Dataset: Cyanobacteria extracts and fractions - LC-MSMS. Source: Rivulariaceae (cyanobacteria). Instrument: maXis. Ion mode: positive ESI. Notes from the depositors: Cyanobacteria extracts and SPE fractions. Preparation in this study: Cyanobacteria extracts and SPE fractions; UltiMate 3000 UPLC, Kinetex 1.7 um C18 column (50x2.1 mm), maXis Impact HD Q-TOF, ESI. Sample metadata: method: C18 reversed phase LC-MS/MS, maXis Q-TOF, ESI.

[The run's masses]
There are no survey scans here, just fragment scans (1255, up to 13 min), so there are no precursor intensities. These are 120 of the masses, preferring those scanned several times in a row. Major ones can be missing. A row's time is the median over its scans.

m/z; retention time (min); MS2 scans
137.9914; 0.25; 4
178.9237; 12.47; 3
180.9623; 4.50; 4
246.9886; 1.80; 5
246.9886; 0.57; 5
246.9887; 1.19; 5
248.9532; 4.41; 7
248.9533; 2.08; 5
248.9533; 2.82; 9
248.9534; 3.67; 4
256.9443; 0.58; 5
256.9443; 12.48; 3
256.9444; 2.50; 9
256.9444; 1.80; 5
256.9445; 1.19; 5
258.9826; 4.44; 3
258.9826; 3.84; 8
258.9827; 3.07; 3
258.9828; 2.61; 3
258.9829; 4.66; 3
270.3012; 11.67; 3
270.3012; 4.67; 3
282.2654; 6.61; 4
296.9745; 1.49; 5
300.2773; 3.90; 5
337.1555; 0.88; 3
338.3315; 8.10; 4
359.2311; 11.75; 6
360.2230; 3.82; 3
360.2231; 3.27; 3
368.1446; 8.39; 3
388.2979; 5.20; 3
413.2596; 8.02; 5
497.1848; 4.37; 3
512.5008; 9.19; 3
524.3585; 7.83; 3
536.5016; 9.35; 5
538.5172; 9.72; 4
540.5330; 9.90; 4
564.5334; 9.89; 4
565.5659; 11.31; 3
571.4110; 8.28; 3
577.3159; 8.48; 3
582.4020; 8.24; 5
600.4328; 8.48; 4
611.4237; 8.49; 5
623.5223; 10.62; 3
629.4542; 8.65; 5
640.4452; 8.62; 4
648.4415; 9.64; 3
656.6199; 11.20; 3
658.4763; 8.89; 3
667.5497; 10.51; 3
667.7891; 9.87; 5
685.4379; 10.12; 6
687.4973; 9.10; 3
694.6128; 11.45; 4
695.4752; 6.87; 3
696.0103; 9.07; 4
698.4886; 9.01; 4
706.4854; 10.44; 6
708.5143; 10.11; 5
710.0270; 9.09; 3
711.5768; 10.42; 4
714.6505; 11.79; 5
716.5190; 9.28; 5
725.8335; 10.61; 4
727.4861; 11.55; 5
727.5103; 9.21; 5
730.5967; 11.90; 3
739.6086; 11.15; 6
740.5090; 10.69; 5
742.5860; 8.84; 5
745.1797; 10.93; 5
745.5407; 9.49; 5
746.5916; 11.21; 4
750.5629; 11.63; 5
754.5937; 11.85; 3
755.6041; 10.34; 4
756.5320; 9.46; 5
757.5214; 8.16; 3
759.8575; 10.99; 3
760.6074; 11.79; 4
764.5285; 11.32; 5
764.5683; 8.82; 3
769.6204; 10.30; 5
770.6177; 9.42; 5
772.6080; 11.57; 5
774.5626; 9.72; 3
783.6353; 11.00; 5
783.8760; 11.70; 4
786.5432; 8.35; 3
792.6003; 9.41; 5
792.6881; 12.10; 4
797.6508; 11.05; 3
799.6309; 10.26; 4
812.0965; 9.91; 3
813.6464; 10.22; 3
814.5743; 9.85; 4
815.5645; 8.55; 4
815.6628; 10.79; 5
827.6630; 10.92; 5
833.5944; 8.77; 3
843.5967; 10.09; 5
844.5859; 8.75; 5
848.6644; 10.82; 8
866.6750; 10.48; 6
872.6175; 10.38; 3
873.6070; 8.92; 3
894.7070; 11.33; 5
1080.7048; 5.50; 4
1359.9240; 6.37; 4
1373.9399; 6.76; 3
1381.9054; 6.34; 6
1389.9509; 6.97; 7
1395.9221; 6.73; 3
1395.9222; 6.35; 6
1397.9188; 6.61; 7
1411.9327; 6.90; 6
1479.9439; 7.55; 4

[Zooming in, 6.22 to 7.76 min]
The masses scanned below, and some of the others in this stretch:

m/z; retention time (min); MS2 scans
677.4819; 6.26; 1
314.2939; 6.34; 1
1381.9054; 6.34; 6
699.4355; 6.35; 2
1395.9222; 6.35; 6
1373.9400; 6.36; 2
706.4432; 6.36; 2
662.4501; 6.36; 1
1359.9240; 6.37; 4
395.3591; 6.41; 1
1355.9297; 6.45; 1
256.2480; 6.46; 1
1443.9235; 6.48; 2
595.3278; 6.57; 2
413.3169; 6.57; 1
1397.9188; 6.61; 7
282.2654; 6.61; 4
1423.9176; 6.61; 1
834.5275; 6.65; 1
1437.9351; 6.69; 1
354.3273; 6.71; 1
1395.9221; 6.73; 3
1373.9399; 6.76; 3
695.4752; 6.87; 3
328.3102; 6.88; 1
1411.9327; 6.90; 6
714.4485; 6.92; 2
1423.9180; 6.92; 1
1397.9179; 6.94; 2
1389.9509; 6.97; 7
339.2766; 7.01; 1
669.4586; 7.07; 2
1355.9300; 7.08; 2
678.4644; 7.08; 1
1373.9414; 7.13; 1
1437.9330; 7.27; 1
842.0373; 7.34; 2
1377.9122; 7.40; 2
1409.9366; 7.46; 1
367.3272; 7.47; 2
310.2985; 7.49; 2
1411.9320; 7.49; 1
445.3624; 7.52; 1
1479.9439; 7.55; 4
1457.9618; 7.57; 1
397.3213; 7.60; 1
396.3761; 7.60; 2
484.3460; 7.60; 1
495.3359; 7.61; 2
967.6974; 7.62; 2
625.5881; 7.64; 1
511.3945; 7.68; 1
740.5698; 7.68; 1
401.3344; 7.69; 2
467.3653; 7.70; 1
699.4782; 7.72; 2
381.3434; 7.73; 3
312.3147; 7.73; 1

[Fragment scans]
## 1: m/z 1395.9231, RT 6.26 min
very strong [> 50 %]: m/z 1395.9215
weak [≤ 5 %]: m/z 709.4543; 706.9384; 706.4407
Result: Ion formula probably C74H132NaO22+. This ion alone may not settle the call.

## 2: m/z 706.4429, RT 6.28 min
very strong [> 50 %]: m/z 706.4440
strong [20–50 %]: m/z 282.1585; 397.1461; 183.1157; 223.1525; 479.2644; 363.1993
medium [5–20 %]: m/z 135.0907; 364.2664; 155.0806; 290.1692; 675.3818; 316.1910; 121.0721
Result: Unassigned.

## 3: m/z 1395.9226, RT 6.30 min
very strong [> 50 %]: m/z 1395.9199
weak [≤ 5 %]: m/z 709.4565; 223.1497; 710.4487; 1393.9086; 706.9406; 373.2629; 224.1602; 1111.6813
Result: The ion is C74H132NaO22+. This ion alone may not settle the call.

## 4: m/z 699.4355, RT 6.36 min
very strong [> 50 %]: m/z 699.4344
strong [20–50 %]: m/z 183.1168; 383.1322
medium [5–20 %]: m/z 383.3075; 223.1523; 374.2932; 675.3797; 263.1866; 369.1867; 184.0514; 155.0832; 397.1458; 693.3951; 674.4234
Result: Ranked ion formulas (unconfirmed): C42H56FN4O4+ 0.11.

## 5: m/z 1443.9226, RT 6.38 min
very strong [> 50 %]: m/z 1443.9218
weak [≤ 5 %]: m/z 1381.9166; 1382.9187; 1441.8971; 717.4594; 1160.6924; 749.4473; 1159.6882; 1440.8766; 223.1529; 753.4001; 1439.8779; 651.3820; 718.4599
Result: Ion formula probably C78H132NaO22+. This ion alone may not settle the call.

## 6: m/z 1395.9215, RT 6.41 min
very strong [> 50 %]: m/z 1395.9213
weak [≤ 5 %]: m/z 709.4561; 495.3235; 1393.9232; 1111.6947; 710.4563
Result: The ion is C74H132NaO22+. This ion alone may not settle the call.

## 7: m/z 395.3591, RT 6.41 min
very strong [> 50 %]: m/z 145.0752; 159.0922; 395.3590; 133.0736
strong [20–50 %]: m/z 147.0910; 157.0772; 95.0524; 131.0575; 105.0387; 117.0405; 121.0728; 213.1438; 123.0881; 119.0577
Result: No confident match or formula.

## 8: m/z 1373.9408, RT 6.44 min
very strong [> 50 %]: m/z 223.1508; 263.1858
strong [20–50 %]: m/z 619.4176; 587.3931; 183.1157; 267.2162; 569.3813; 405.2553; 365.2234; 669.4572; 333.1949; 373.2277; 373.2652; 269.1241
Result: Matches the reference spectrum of Symplocolide A. Formula C74H132O22, ion [M+H]+, structure COC1CC(O)CC(=O)OC(C(C)C(O)C(C)CCC2CC(OC)CC(C)O2)C(C)C(O)CC(O)C(C)C(OC)CC2CC=CC(CC(OC)CC(O)CC(=O)OC(C(C)C(O)C(C)CCC3CC(OC)CC(C)O3)C(C)C(O)CC(O)C(C)C(OC)CC3CC=CC(C1)O3)O2. Compound class: Phenylpropanoids and polyketides / Macrolides and analogues.
Peaks:
- 183.1157: C14H15+
- 263.1858: C13H27O5+
- 269.1241: C10H21O8+
- 365.2234: C28H29+
- 405.2553: C31H33+

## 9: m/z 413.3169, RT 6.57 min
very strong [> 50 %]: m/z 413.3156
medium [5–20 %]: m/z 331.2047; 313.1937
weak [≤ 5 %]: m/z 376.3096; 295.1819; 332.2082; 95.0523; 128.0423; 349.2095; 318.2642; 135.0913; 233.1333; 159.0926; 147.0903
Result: No annotation.

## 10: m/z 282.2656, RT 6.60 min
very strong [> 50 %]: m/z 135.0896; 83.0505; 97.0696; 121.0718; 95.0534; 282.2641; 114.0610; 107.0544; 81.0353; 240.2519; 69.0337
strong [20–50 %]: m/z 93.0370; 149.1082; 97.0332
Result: Neutral losses: C2H2O to 240.2519.

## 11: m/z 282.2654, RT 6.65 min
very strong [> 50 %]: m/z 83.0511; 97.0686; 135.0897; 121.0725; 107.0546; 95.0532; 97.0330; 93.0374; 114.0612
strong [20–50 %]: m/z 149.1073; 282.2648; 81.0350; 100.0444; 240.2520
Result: Neutral losses: C2H2O to 240.2520.

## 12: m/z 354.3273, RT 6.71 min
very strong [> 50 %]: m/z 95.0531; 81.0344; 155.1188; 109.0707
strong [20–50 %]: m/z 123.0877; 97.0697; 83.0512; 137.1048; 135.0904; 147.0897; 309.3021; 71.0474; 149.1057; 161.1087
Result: Neutral losses: CH3NO to 309.3021.

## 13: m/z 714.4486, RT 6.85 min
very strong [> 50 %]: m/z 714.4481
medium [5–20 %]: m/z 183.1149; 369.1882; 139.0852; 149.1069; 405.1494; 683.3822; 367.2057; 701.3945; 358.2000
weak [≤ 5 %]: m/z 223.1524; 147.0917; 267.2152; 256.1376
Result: Not annotated.

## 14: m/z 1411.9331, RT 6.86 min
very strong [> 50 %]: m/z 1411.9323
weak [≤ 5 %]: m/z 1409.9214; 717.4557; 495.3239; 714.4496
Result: Ion formula probably C78H132NaO20+. This scan alone may not settle the call.

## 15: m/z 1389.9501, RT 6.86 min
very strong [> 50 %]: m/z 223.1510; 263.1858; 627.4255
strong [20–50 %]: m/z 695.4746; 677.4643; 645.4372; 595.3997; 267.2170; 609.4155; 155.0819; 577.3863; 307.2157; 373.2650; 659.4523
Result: The ion is C78H133O20+. Some main peaks are unassigned, so the spectrum may be mixed.

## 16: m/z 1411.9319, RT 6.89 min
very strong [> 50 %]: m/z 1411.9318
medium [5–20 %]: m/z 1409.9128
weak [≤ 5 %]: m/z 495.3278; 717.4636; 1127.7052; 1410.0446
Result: Ion formula probably C78H132NaO20+.

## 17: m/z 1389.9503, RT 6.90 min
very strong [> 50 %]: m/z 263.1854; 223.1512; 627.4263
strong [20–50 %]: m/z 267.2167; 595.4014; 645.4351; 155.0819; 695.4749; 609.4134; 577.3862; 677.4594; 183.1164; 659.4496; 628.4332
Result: [M+H]+ of C78H132O20; a weak lead is COC1CC(C)OC(CCC(C)C(O)C(C)C2OC(=O)C=CC(C)=CCC(O)CC3C=CCC(CC(OC)C(C)C(O)CC(O)C(C)C(O)C(C)C(C(C)CCC4CC(OC)CC(C)O4)OC(=O)C=CC(C)=CCC(O)CC4C=CCC(CC(OC)C(C)C(O)CC(O)C2C)O4)O3)C1 or something close to it. Some main peaks are unassigned, so the spectrum may be mixed.

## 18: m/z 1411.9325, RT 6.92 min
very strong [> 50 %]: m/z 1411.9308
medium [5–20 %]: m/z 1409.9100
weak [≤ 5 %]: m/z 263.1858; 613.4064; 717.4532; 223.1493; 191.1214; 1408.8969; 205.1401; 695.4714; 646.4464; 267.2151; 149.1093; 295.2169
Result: Elutes with scan 17, and together they fit one molecule, C78H132O20, as [M+H]+ there and [M+Na]+ here. The ion is then C78H132NaO20+.

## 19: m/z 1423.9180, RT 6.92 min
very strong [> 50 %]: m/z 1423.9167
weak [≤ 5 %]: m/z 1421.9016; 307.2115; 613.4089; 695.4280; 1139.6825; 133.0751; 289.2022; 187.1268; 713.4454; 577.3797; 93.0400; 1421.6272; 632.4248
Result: Ion formula probably C75H132NaO23+. This ion alone may not settle the call.

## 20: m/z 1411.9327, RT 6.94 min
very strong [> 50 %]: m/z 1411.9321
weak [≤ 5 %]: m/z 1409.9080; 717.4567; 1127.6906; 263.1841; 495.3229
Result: Comes out with scan 17, and together they fit one molecule, C78H132O20, as [M+H]+ there and [M+Na]+ here. So this ion is probably C78H132NaO20+.

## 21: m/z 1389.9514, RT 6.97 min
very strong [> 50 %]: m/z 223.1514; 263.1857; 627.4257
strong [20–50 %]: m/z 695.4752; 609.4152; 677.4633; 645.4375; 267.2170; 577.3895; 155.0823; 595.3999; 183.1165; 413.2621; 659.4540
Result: The ion is C78H133O20+. Some main peaks are unassigned, so the spectrum may be mixed.

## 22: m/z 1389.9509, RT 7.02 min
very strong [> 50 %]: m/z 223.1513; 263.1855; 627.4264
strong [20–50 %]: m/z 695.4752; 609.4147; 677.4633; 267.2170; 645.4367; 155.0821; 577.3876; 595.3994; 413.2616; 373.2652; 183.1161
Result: The ion is C78H133O20+. Some main peaks are unassigned, so the spectrum may be mixed.

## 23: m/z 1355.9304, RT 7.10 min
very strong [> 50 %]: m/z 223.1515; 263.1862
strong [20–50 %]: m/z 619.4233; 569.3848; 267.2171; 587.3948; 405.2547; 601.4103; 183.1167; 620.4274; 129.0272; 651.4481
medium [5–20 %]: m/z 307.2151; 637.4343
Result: The ion is C74H131O21+. Some main peaks are unassigned, so the spectrum may be mixed.

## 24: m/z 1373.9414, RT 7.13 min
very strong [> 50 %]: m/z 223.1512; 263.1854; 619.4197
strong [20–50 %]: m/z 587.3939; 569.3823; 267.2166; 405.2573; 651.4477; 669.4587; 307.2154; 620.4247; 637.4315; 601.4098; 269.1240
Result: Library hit: Symplocolide A; C74H132O22; [M+H]+; COC1CC(O)CC(=O)OC(C(C)C(O)C(C)CCC2CC(OC)CC(C)O2)C(C)C(O)CC(O)C(C)C(OC)CC2CC=CC(CC(OC)CC(O)CC(=O)OC(C(C)C(O)C(C)CCC3CC(OC)CC(C)O3)C(C)C(O)CC(O)C(C)C(OC)CC3CC=CC(C1)O3)O2. (Phenylpropanoids and polyketides > Macrolides and analogues).
Peaks:
- 263.1854: C13H27O5+
- 269.1240: C10H21O8+
- 405.2573: C31H33+

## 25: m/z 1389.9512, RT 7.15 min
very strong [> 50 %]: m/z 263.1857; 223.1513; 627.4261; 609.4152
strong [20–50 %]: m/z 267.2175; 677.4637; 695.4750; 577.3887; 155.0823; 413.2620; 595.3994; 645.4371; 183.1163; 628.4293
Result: [M+H]+ of C78H132O20; a weak lead is COC1CC(C)OC(CCC(C)C(O)C(C)C2OC(=O)C=CC(C)=CCC(O)CC3C=CCC(CC(OC)C(C)C(O)CC(O)C(C)C(O)C(C)C(C(C)CCC4CC(OC)CC(C)O4)OC(=O)C=CC(C)=CCC(O)CC4C=CCC(CC(OC)C(C)C(O)CC(O)C2C)O4)O3)C1 or something close to it. Some main peaks are unassigned, so the spectrum may be mixed.

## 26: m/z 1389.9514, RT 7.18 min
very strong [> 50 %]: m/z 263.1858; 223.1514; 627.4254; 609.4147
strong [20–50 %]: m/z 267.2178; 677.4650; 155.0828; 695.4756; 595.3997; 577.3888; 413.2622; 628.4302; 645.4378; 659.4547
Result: The ion is C78H133O20+. Some main peaks are unassigned, so the spectrum may be mixed.

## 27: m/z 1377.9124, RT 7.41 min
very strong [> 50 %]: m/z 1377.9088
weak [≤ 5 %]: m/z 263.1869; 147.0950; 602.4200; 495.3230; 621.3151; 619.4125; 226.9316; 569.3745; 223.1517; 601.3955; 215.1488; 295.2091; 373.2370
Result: Ion formula probably C74H130NaO21+. This ion alone may not settle the call.

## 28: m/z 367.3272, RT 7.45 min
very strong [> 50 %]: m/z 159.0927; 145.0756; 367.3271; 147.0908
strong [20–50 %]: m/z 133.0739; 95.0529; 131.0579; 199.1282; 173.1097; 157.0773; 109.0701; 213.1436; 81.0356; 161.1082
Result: No annotation.

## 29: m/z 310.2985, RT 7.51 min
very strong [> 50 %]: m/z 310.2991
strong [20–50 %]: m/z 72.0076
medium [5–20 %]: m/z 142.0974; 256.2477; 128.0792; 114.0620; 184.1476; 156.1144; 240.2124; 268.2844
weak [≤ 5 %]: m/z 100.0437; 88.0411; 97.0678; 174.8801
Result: Neutral losses: C2H2O to 268.2844.

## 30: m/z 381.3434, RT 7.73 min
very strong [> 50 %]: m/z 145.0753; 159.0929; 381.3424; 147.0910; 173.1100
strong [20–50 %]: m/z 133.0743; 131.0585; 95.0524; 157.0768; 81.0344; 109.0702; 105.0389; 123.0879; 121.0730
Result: Unassigned.

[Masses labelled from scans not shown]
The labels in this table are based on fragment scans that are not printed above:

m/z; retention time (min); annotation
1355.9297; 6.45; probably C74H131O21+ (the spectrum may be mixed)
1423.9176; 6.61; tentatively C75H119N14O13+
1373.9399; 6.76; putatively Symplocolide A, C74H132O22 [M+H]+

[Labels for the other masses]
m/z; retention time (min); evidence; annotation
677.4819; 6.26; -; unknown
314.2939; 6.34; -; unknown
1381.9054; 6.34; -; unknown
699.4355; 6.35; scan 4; unknown
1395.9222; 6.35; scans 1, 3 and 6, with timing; probably [M+Na]+ of the molecule that gives 1373.9400 (putatively Symplocolide A)
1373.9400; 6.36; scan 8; putatively Symplocolide A, C74H132O22 [M+H]+
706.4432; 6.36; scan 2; unknown
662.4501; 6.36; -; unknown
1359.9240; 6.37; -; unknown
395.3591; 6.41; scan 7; unknown
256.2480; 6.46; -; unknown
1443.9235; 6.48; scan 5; tentatively C78H132NaO22+
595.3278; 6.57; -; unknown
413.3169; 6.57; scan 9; unknown
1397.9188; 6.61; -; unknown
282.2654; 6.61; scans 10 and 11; unknown
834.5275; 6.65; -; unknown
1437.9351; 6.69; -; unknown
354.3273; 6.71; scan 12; unknown
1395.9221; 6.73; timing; probably [M+Na]+ of the molecule that gives 1373.9399 (putatively Symplocolide A)
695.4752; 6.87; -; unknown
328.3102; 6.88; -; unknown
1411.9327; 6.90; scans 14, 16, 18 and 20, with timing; probably [M+Na]+ of the molecule that gives 1389.9509 (C78H132O20)
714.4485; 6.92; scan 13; unknown
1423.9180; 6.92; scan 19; tentatively C75H132NaO23+
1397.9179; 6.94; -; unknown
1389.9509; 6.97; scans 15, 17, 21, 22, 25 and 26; tentatively COC1CC(C)OC(CCC(C)C(O)C(C)C2OC(=O)C=CC(C)=CCC(O)CC3C=CCC(CC(OC)C(C)C(O)CC(O)C(C)C(O)C(C)C(C(C)CCC4CC(OC)CC(C)O4)OC(=O)C=CC(C)=CCC(O)CC4C=CCC(CC(OC)C(C)C(O)CC(O)C2C)O4)O3)C1 or an isomer, C78H132O20 [M+H]+ (the spectrum may be mixed)
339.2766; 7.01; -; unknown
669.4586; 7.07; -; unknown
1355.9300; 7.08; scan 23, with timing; probably [M+H-H2O]+ of the molecule that gives 1373.9414 (putatively Symplocolide A)
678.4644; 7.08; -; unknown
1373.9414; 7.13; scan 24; putatively Symplocolide A, C74H132O22 [M+H]+
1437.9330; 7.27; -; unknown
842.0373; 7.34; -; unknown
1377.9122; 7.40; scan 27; tentatively C74H130NaO21+
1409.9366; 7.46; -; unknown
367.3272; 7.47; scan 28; unknown
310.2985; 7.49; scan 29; unknown
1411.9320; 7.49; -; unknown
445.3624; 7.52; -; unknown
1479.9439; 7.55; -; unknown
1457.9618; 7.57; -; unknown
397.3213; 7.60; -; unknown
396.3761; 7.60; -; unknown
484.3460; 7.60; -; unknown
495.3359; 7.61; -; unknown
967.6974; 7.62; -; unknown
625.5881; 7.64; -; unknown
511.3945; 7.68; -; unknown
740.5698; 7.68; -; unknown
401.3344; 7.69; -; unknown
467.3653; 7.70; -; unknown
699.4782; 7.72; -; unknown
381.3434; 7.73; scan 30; unknown
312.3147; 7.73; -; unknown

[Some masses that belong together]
- At 6.36 min, 2 masses probably come from one molecule, putatively Symplocolide A (C74H132O22): 1373.9400 [M+H]+ and 1395.9222 [M+Na]+.
- At 6.76 min, 2 masses probably come from one molecule, putatively Symplocolide A (C74H132O22): 1373.9399 [M+H]+ and 1395.9221 [M+Na]+.
- At 6.97 min, 2 masses probably come from one molecule, tentatively COC1CC(C)OC(CCC(C)C(O)C(C)C2OC(=O)C=CC(C)=CCC(O)CC3C=CCC(CC(OC)C(C)C(O)CC(O)C(C)C(O)C(C)C(C(C)CCC4CC(OC)CC(C)O4)OC(=O)C=CC(C)=CCC(O)CC4C=CCC(CC(OC)C(C)C(O)CC(O)C2C)O4)O3)C1 or an isomer (C78H132O20): 1389.9509 [M+H]+ and 1411.9327 [M+Na]+.
- At 7.13 min, 2 masses probably come from one molecule, putatively Symplocolide A (C74H132O22): 1373.9414 [M+H]+ and 1355.9300 [M+H-H2O]+.